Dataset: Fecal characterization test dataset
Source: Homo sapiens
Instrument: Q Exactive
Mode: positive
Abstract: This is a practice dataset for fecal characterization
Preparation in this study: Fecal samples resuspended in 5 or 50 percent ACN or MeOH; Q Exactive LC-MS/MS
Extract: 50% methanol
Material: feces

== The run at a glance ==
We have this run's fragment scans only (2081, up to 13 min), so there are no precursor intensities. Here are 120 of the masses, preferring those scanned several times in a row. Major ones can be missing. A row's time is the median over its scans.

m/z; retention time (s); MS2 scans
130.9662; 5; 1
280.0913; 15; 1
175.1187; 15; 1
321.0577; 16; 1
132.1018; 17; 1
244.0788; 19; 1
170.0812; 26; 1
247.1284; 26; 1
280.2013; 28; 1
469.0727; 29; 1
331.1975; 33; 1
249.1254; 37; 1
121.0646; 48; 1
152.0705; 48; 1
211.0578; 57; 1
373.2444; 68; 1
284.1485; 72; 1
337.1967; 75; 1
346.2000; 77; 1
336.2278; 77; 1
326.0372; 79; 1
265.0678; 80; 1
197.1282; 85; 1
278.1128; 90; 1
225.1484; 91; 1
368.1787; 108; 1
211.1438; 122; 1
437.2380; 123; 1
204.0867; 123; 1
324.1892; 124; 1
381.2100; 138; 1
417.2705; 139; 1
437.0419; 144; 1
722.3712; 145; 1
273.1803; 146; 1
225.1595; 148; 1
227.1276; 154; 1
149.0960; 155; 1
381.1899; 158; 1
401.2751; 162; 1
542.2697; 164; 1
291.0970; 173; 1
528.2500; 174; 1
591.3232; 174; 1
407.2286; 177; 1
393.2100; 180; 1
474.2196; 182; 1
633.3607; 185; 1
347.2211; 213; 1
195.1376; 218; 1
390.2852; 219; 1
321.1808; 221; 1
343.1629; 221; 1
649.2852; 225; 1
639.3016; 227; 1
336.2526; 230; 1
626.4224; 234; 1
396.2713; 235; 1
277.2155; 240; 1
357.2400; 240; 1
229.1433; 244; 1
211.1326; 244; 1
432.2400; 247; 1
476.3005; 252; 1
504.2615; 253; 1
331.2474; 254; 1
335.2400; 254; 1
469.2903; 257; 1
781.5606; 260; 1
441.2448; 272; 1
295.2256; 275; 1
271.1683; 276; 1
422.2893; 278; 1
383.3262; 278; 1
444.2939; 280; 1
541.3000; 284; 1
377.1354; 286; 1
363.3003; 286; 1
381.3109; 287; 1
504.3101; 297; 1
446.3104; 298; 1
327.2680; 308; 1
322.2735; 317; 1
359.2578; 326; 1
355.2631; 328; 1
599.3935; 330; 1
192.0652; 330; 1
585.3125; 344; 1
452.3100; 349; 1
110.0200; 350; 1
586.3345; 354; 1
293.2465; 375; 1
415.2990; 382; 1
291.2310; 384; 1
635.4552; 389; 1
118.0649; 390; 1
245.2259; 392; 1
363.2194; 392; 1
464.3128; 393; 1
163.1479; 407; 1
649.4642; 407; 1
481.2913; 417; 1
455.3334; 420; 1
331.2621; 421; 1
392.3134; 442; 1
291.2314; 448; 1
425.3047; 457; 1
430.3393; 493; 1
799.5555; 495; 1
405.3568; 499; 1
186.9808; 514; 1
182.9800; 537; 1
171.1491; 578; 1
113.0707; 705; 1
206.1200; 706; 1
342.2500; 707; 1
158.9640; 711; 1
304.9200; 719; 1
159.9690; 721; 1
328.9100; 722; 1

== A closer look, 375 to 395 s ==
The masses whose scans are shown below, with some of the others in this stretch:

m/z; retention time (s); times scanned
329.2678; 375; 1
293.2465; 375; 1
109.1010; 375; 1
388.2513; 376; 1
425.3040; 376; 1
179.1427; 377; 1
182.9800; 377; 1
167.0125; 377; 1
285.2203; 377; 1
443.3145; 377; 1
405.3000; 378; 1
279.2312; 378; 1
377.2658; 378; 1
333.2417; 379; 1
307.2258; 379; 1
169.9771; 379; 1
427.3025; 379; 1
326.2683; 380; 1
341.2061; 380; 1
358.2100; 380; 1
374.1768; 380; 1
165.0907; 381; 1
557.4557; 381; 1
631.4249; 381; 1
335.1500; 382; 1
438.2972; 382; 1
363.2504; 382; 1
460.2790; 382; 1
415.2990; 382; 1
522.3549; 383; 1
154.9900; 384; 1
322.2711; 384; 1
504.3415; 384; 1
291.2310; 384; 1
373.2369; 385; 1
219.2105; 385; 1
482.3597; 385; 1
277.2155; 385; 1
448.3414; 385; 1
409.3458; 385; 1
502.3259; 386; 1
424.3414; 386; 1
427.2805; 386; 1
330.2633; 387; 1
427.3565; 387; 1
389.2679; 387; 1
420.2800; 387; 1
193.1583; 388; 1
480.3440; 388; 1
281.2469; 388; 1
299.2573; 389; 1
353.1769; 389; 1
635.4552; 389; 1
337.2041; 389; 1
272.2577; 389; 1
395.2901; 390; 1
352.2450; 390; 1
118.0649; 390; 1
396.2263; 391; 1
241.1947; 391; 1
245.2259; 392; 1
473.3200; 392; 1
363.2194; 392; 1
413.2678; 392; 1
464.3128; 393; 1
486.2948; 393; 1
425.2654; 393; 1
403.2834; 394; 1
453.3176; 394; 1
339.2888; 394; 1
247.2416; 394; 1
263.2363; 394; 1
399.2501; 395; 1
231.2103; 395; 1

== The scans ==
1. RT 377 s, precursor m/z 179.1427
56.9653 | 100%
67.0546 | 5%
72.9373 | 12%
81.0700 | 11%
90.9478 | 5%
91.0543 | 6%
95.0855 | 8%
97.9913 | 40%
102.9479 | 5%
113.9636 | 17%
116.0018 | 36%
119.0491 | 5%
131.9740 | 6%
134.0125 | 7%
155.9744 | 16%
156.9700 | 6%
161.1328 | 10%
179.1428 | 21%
Ion formula C12H19O+; adduct and structure open. A better scan would help confirm this. Some main peaks are unassigned, so the spectrum may be mixed.

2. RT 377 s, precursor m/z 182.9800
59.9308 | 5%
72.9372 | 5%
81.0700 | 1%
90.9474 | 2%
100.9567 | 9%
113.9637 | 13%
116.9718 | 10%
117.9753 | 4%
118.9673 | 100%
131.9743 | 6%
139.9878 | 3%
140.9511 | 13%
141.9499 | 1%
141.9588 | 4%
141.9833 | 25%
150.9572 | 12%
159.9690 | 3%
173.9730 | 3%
Likely inorganic or metal-containing ion.

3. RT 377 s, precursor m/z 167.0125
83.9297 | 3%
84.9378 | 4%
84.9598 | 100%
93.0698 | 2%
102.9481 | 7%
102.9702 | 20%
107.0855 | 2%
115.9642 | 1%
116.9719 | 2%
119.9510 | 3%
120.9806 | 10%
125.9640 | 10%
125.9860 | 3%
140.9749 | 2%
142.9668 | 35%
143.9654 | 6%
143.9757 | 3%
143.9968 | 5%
Likely inorganic or metal-containing ion.

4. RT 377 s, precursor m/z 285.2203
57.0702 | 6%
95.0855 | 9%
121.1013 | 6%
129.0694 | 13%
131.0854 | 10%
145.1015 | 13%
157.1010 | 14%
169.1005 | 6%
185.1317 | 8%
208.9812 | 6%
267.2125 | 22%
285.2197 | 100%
Ion formula C20H29O+; adduct and structure open.
Peak assignments: 57.0702: C4H9+; 95.0855: C7H11+; 121.1013: C9H13+; 129.0694: C10H9+; 131.0854: C10H11+; 145.1015: C11H13+; 157.1010: C12H13+; 169.1005: C13H13+; 185.1317: C14H17+; 285.2197: precursor

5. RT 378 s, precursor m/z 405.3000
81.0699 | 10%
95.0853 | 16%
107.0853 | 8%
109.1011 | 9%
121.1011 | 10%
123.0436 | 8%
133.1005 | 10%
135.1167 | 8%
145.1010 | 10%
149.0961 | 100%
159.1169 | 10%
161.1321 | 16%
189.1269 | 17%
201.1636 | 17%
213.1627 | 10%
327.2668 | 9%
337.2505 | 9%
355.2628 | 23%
Best ion formula, uncertain: C25H41O4+.
Peak assignments: 81.0699: C6H9+; 95.0853: C7H11+; 107.0853: C8H11+; 109.1011: C8H13+; 121.1011: C9H13+; 123.0436: C7H7O2+; 133.1005: C10H13+; 135.1167: C10H15+; 145.1010: C11H13+; 149.0961: C10H13O+; 159.1169: C12H15+; 161.1321: C12H17+; 189.1269: C13H17O+; 201.1636: C15H21+; 327.2668: C23H35O+; 355.2628: C24H35O2+

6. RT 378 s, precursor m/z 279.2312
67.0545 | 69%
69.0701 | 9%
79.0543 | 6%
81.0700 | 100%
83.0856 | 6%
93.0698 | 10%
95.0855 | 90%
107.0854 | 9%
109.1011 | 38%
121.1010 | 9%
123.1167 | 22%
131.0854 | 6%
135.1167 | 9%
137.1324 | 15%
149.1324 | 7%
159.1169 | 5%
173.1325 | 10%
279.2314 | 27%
Ion formula C18H31O2+; adduct and structure open. Likely class: Fatty Acyls.
Peak assignments: 67.0545: C5H7+; 69.0701: C5H9+; 79.0543: C6H7+; 81.0700: C6H9+; 83.0856: C6H11+; 93.0698: C7H9+; 95.0855: C7H11+; 107.0854: C8H11+; 109.1011: C8H13+; 121.1010: C9H13+; 123.1167: C9H15+; 131.0854: C10H11+; 135.1167: C10H15+; 137.1324: C10H17+; 149.1324: C11H17+; 279.2314: precursor

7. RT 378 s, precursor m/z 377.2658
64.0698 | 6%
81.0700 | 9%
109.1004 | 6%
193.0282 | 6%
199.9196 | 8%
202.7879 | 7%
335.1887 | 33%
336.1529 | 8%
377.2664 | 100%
By mass alone: 109.1004 C8H13+, 81.0700 C6H9+.

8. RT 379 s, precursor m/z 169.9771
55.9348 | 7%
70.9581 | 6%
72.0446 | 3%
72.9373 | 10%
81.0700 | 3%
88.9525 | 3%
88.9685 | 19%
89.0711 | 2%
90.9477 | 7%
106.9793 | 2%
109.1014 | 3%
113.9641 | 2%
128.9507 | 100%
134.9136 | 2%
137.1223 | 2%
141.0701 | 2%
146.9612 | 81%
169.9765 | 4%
Likely inorganic or metal-containing ion.

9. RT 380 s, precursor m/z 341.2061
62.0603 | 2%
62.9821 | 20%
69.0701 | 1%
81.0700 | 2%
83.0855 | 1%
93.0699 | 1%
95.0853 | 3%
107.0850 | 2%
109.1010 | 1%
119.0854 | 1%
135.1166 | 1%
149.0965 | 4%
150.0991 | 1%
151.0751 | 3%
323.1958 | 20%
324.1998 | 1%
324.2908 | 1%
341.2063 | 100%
Precursor loses H2O to 323.1958. By mass alone: 149.0965 C10H13O+, 135.1166 C10H15+, 109.1010 C8H13+, 107.0850 C8H11+, 95.0853 C7H11+, 93.0699 C7H9+, 81.0700 C6H9+, 62.0603 C2H8NO+.

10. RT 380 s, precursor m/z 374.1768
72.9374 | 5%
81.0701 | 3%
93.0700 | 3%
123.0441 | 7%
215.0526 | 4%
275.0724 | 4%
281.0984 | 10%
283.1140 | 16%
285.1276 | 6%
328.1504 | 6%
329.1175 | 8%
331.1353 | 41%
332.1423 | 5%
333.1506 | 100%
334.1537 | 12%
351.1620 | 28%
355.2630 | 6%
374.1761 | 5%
Likely metal adduct ion.

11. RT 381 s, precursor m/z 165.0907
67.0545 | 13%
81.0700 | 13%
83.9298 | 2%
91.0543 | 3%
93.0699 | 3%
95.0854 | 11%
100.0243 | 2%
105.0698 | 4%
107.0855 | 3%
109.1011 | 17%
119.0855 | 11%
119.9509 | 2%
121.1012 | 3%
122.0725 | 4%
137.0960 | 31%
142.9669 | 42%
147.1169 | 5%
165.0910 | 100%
Ion formula C10H13O2+; adduct and structure open.
Peak assignments: 67.0545: C5H7+; 81.0700: C6H9+; 91.0543: C7H7+; 93.0699: C7H9+; 95.0854: C7H11+; 105.0698: C8H9+; 107.0855: C8H11+; 109.1011: C8H13+; 119.0855: C9H11+; 121.1012: C9H13+; 122.0725: C8H10O+•; 137.0960: C9H13O+; 165.0910: precursor

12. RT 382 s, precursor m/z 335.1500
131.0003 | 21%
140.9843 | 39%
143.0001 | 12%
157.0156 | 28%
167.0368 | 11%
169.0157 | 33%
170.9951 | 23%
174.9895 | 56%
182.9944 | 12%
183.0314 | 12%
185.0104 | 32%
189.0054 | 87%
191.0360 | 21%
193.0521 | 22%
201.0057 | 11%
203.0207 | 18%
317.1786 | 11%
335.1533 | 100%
Probably not a sample metabolite as such: nickel adduct ion, NiC16H27N3O+.

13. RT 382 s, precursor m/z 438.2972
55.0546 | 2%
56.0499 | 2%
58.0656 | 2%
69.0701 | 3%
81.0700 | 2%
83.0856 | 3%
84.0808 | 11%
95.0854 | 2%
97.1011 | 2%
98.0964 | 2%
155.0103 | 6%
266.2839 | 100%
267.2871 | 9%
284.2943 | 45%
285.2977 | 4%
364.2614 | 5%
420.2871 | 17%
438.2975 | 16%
LPE O-16:1, C21H44NO6P, [M+H]+ (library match). Class: ether lysophosphatidylethanolamine.
Peak assignments: 81.0700: C6H9+; 83.0856: C6H11+; 84.0808: C5H10N+; 95.0854: C7H11+; 97.1011: C7H13+; 98.0964: C6H12N+; 155.0103: C3H8O5P+; 266.2839: C18H36N+; 284.2943: C18H38NO+; 364.2614: C18H39NO4P+; 420.2871: C21H43NO5P+; 438.2975: precursor

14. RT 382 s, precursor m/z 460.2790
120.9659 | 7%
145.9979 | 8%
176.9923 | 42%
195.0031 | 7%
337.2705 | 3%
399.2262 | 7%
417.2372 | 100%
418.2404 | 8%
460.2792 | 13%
Appears at about the same time as scan 13, and the two masses fit one molecule, C21H44NO6P, as [M+H]+ there and [M+Na]+ here. A weak lead: LPE O-16:1, C21H44NO6P, [M+Na]+.
Peak assignments: 145.9979: C2H6NNaO3P+; 176.9923: C3H7NaO5P+; 195.0031: C3H9NaO6P+; 399.2262: C19H37NaO5P+; 417.2372: C19H39NaO6P+; 460.2792: precursor

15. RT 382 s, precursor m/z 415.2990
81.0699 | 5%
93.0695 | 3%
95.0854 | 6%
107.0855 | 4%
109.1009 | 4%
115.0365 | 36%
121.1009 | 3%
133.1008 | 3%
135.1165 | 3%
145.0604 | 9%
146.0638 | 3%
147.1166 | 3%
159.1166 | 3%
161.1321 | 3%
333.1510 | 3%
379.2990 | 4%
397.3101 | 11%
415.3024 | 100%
By mass alone: 161.1321 C12H17+, 159.1166 C12H15+, 147.1166 C11H15+, 145.0604 C5H9N2O3+, 135.1165 C10H15+, 133.1008 C10H13+, 121.1009 C9H13+, 109.1009 C8H13+, 107.0855 C8H11+, 95.0854 C7H11+, 93.0695 C7H9+, 81.0699 C6H9+.

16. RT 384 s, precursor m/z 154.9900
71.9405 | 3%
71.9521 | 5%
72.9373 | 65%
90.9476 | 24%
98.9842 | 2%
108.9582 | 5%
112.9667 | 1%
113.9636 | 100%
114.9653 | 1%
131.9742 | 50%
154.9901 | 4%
Likely inorganic or metal-containing ion.

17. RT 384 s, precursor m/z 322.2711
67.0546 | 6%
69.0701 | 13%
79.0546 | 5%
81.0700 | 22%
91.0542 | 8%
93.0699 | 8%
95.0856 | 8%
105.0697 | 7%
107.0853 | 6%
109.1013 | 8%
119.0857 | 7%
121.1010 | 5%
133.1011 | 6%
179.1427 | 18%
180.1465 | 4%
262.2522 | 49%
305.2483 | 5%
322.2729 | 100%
Best ion formula, uncertain: C20H36NO2+.
Peak assignments: 67.0546: C5H7+; 69.0701: C5H9+; 79.0546: C6H7+; 81.0700: C6H9+; 91.0542: C7H7+; 93.0699: C7H9+; 95.0856: C7H11+; 105.0697: C8H9+; 107.0853: C8H11+; 109.1013: C8H13+; 119.0857: C9H11+; 121.1010: C9H13+; 133.1011: C10H13+; 179.1427: C12H19O+; 262.2522: C18H32N+; 305.2483: C20H33O2+; 322.2729: precursor

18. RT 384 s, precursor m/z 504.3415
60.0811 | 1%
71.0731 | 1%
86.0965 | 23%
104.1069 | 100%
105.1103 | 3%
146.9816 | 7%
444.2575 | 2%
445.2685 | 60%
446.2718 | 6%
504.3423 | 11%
A weak lead: LPC O-16:0, C24H52NO6P, [M+Na]+.
Peak assignments: 86.0965: C5H12N+; 104.1069: C5H14NO+; 146.9816: C2H5NaO4P+; 445.2685: C21H43NaO6P+; 504.3423: precursor

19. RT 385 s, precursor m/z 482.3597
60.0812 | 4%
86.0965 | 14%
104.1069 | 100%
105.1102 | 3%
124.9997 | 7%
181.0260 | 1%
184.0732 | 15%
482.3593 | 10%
Appears at about the same time as scan 18, and the two masses fit one molecule, C24H52NO6P, as [M+Na]+ there and [M+H]+ here. [M+H]+ of LPC O-16:0, C24H52NO6P; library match, given at the level the spectrum supports. (ether lysophosphatidylcholine).
Peak assignments: 60.0812: C3H10N+; 86.0965: C5H12N+; 104.1069: C5H14NO+; 124.9997: C2H6O4P+; 184.0732: C5H15NO4P+; 482.3593: precursor

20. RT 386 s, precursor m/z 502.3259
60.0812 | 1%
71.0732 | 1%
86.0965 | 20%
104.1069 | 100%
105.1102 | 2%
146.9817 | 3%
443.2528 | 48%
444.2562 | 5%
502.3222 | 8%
Ion C24H50NNaO6P+, likely [M+Na]+ of C24H50NO6P; structure open. Likely class: Glycerophospholipids.
Peak assignments: 86.0965: C5H12N+; 104.1069: C5H14NO+; 443.2528: C21H41NaO6P+; 502.3222: precursor

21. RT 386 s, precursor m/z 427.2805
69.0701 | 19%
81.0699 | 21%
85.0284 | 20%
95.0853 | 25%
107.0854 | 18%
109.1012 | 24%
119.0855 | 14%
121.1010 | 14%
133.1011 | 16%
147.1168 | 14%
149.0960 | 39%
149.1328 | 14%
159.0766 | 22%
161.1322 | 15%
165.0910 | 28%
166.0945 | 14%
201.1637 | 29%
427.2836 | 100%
Likely methyl (3alpha)-3-hydroxy-12-oxocholan-24-oate, COC(=O)CCC(C)C1CCC2C3CCC4CC(O)CCC4(C)C3CC(=O)C12C or a close isomer (C25H40O4, [M+Na]+). Likely class: Steroids and steroid derivatives. This ion alone may not settle the call.
Peak assignments: 69.0701: C5H9+; 81.0699: C6H9+; 85.0284: C4H5O2+; 95.0853: C7H11+; 107.0854: C8H11+; 109.1012: C8H13+; 119.0855: C9H11+; 121.1010: C9H13+; 133.1011: C10H13+; 147.1168: C11H15+; 149.0960: C10H13O+; 149.1328: C11H17+; 161.1322: C12H17+; 165.0910: C10H13O2+; 201.1637: C15H21+; 427.2836: precursor

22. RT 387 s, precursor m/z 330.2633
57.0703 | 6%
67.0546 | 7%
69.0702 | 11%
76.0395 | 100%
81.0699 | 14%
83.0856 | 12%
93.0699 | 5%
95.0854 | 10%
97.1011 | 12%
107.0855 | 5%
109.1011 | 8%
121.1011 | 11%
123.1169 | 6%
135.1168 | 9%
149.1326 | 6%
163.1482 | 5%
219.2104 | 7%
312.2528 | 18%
[M+H]+, C18H35NO4, CCCCCCCCCCCCCC(O)CC(=O)NCC(=O)O, 3-hydroxyhexadecanoyl glycine [level 2] Chain, branch and double-bond positions are not determined. (Carboxylic acids and derivatives).
Peak assignments: 57.0703: C4H9+; 67.0546: C5H7+; 69.0702: C5H9+; 76.0395: C2H6NO2+; 81.0699: C6H9+; 83.0856: C6H11+; 93.0699: C7H9+; 95.0854: C7H11+; 97.1011: C7H13+; 107.0855: C8H11+; 109.1011: C8H13+; 121.1011: C9H13+; 123.1169: C9H15+; 135.1168: C10H15+; 149.1326: C11H17+; 163.1482: C12H19+; 219.2104: C16H27+; 312.2528: C18H34NO3+

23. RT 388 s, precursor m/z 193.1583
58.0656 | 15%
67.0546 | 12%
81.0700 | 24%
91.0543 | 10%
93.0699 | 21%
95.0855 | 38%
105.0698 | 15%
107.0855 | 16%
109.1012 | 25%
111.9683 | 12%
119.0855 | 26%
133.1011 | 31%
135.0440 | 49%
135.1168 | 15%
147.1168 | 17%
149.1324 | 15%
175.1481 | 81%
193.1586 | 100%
Ion C13H21O+, likely [M+H]+ of C13H20O; structure open.
Peak assignments: 67.0546: C5H7+; 81.0700: C6H9+; 91.0543: C7H7+; 93.0699: C7H9+; 95.0855: C7H11+; 105.0698: C8H9+; 107.0855: C8H11+; 109.1012: C8H13+; 119.0855: C9H11+; 133.1011: C10H13+; 135.1168: C10H15+; 147.1168: C11H15+; 149.1324: C11H17+; 175.1481: C13H19+; 193.1586: precursor

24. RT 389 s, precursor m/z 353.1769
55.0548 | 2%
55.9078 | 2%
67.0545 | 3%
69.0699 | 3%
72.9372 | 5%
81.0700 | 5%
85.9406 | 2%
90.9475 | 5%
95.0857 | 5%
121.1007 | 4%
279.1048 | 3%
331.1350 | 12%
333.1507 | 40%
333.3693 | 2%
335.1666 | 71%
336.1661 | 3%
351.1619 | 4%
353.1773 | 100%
Best ion formula, uncertain: C19H29O4S+. A better scan would help confirm this.
Peak assignments: 67.0545: C5H7+; 69.0699: C5H9+; 81.0700: C6H9+; 95.0857: C7H11+; 121.1007: C9H13+; 335.1666: C19H27O3S+; 353.1773: precursor

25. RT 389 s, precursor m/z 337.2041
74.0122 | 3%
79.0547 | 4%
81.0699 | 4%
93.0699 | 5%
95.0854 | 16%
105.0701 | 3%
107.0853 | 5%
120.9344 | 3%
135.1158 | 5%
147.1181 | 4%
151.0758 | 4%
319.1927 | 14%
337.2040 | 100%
By mass alone: 107.0853 C8H11+, 105.0701 C8H9+, 95.0854 C7H11+, 93.0699 C7H9+, 81.0699 C6H9+, 79.0547 C6H7+. Tentative formulas, best first: C16H33O5S+, score 0.15.

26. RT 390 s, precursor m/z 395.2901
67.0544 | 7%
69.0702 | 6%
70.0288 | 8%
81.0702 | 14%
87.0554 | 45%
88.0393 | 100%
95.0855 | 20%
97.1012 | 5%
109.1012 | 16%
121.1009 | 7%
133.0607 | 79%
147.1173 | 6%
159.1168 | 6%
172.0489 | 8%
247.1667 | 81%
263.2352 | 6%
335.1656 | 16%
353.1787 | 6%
A weak lead: FA 18:2 amide of asparagine, C22H38N2O4, [M+H]+.
Peak assignments: 67.0544: C5H7+; 69.0702: C5H9+; 70.0288: C3H4NO+; 81.0702: C6H9+; 87.0554: C3H7N2O+; 88.0393: C3H6NO2+; 95.0855: C7H11+; 97.1012: C7H13+; 109.1012: C8H13+; 121.1009: C9H13+; 133.0607: C4H9N2O3+; 147.1173: C11H15+; 159.1168: C12H15+

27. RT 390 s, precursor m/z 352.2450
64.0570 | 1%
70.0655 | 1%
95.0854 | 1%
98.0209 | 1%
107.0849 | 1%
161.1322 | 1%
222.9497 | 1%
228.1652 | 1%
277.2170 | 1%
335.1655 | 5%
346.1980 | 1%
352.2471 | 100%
Comes out with scan 22, and the two masses fit one molecule, C18H35NO4, as [M+H]+ there and [M+Na]+ here. So this ion is probably C18H35NNaO4+.

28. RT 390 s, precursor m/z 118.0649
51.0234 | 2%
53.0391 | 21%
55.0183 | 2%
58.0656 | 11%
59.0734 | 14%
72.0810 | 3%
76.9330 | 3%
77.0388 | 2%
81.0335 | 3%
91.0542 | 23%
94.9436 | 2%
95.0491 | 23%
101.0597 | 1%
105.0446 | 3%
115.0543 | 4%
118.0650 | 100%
Ion formula C8H8N+; adduct and structure open.

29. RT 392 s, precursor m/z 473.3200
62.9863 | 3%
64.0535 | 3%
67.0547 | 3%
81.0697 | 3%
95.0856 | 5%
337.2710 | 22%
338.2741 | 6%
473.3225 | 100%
By mass alone: 95.0856 C7H11+, 81.0697 C6H9+, 67.0547 C5H7+.

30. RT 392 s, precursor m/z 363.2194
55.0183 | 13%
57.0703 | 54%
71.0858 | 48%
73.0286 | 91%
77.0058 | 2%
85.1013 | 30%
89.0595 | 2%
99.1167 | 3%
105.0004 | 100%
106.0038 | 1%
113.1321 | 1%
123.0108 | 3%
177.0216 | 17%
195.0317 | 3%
Best ion formula, uncertain: C18H35O5S+.
Ranked candidates for C18H34O5S [M+H]+: CCCCCCCCCCCCOC(=O)CCS(=O)CCC(=O)O (in silico), p=0.17; not listed, p=0.83
Peak assignments: 55.0183: C3H3O+; 57.0703: C4H9+; 71.0858: C5H11+; 73.0286: C3H5O2+; 85.1013: C6H13+; 105.0004: C3H5O2S+; 177.0216: C6H9O4S+

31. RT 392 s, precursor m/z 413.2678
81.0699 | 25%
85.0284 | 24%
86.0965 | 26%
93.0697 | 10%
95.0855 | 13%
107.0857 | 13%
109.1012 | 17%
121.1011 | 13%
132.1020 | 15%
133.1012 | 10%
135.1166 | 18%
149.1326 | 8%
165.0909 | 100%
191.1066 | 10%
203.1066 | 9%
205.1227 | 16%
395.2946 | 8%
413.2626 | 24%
By mass alone: 149.1326 C11H17+, 135.1166 C10H15+, 133.1012 C10H13+, 132.1020 C6H14NO2+, 121.1011 C9H13+, 109.1012 C8H13+, 107.0857 C8H11+, 95.0855 C7H11+, 93.0697 C7H9+, 86.0965 C5H12N+, 85.0284 C4H5O2+, 81.0699 C6H9+. Often a marker: 86.0965 (leucine or isoleucine immonium); isomers are possible.

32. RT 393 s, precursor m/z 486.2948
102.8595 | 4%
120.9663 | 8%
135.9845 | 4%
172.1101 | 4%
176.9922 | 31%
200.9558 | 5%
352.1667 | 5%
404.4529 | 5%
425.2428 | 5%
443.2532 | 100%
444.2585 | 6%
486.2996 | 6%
Probably LPE O-18:2, C23H46NO6P, as [M+Na]+.
Peak assignments: 176.9922: C3H7NaO5P+; 425.2428: C21H39NaO5P+; 443.2532: C21H41NaO6P+; 486.2996: precursor

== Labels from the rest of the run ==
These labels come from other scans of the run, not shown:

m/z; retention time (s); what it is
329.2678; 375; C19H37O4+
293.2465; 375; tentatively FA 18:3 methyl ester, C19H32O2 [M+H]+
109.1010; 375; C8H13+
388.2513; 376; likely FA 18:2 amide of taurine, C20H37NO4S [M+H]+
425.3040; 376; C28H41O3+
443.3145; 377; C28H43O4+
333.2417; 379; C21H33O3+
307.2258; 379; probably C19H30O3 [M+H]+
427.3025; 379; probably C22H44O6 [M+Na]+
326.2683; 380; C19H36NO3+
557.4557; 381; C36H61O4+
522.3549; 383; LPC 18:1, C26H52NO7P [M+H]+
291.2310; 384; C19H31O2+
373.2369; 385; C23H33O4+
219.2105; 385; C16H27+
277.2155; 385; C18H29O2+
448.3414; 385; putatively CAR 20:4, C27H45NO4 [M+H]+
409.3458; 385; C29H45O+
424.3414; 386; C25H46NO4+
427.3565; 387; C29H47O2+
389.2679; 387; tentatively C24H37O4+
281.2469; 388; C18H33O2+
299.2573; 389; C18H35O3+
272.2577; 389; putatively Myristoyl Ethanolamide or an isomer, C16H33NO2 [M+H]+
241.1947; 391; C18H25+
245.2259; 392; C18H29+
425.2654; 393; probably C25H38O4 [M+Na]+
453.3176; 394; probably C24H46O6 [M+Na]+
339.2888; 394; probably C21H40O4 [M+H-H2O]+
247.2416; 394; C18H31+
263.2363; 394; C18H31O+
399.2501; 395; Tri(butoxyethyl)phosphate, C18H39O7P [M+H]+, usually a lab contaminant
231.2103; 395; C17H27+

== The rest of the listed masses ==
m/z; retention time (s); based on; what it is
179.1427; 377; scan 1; probably C12H19O+ (the spectrum may be mixed)
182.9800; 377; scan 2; probably an inorganic or metal-containing ion
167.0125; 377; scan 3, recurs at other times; probably an inorganic or metal-containing ion (perhaps background, or a peak's tail)
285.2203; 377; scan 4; C20H29O+
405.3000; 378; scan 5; tentatively C25H41O4+
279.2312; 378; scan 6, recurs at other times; C18H31O2+ (perhaps background, or a peak's tail)
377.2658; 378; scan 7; not assigned
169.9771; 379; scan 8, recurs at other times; probably an inorganic or metal-containing ion (perhaps background, or a peak's tail)
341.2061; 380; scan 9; not assigned
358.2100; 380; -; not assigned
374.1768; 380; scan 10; probably a metal adduct ion
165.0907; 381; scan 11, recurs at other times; C10H13O2+ (perhaps background, or a peak's tail)
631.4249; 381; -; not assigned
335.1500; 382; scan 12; probably a nickel adduct ion
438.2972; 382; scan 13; putatively LPE O-16:1, C21H44NO6P [M+H]+
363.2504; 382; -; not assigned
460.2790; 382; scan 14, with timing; probably [M+Na]+ of the molecule that gives 438.2972 (putatively LPE O-16:1)
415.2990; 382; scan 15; not assigned
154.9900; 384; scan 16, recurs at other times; probably an inorganic or metal-containing ion (perhaps background, or a peak's tail)
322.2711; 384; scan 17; tentatively C20H36NO2+
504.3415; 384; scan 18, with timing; probably [M+Na]+ of the molecule that gives 482.3597 (putatively LPC O-16:0)
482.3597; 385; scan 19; putatively LPC O-16:0, C24H52NO6P [M+H]+
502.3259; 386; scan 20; probably C24H50NO6P [M+Na]+
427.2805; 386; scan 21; likely methyl (3alpha)-3-hydroxy-12-oxocholan-24-oate or an isomer, C25H40O4 [M+Na]+
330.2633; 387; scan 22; putatively 3-hydroxyhexadecanoyl glycine or an isomer, C18H35NO4 [M+H]+
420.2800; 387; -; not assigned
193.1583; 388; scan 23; probably C13H20O [M+H]+
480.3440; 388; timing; probably [M+H]+ of the molecule that gives 502.3259 (C24H50NO6P)
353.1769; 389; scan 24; tentatively C19H29O4S+
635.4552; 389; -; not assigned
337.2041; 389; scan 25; not assigned
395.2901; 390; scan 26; tentatively FA 18:2 amide of asparagine, C22H38N2O4 [M+H]+
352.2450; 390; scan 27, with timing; probably [M+Na]+ of the molecule that gives 330.2633 (putatively 3-hydroxyhexadecanoyl glycine or an isomer)
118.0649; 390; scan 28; probably C8H8N+
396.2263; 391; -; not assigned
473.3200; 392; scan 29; not assigned
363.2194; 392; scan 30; tentatively C18H35O5S+
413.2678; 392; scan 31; not assigned
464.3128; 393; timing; probably [M+H]+ of the molecule that gives 486.2948 (likely LPE O-18:2)
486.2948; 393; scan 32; likely LPE O-18:2, C23H46NO6P [M+Na]+
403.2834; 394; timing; probably [M+H]+ of the molecule that gives 425.2654 (C25H38O4)

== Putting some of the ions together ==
- At 382 s, 2 masses probably come from one molecule, putatively LPE O-16:1 (C21H44NO6P): 438.2972 [M+H]+ and 460.2790 [M+Na]+.
- At 385 s, 2 masses probably come from one molecule, putatively LPC O-16:0 (C24H52NO6P): 482.3597 [M+H]+ and 504.3415 [M+Na]+.
- At 386 s, 2 masses probably come from one molecule, C24H50NO6P: 502.3259 [M+Na]+ and 480.3440 [M+H]+.
- At 387 s, 2 masses probably come from one molecule, putatively 3-hydroxyhexadecanoyl glycine or an isomer (C18H35NO4): 330.2633 [M+H]+ and 352.2450 [M+Na]+.
- At 393 s, 2 masses probably come from one molecule, likely LPE O-18:2 (C23H46NO6P): 486.2948 [M+Na]+ and 464.3128 [M+H]+.
- At 393 s, 2 masses probably come from one molecule, C25H38O4: 425.2654 [M+Na]+ and 403.2834 [M+H]+.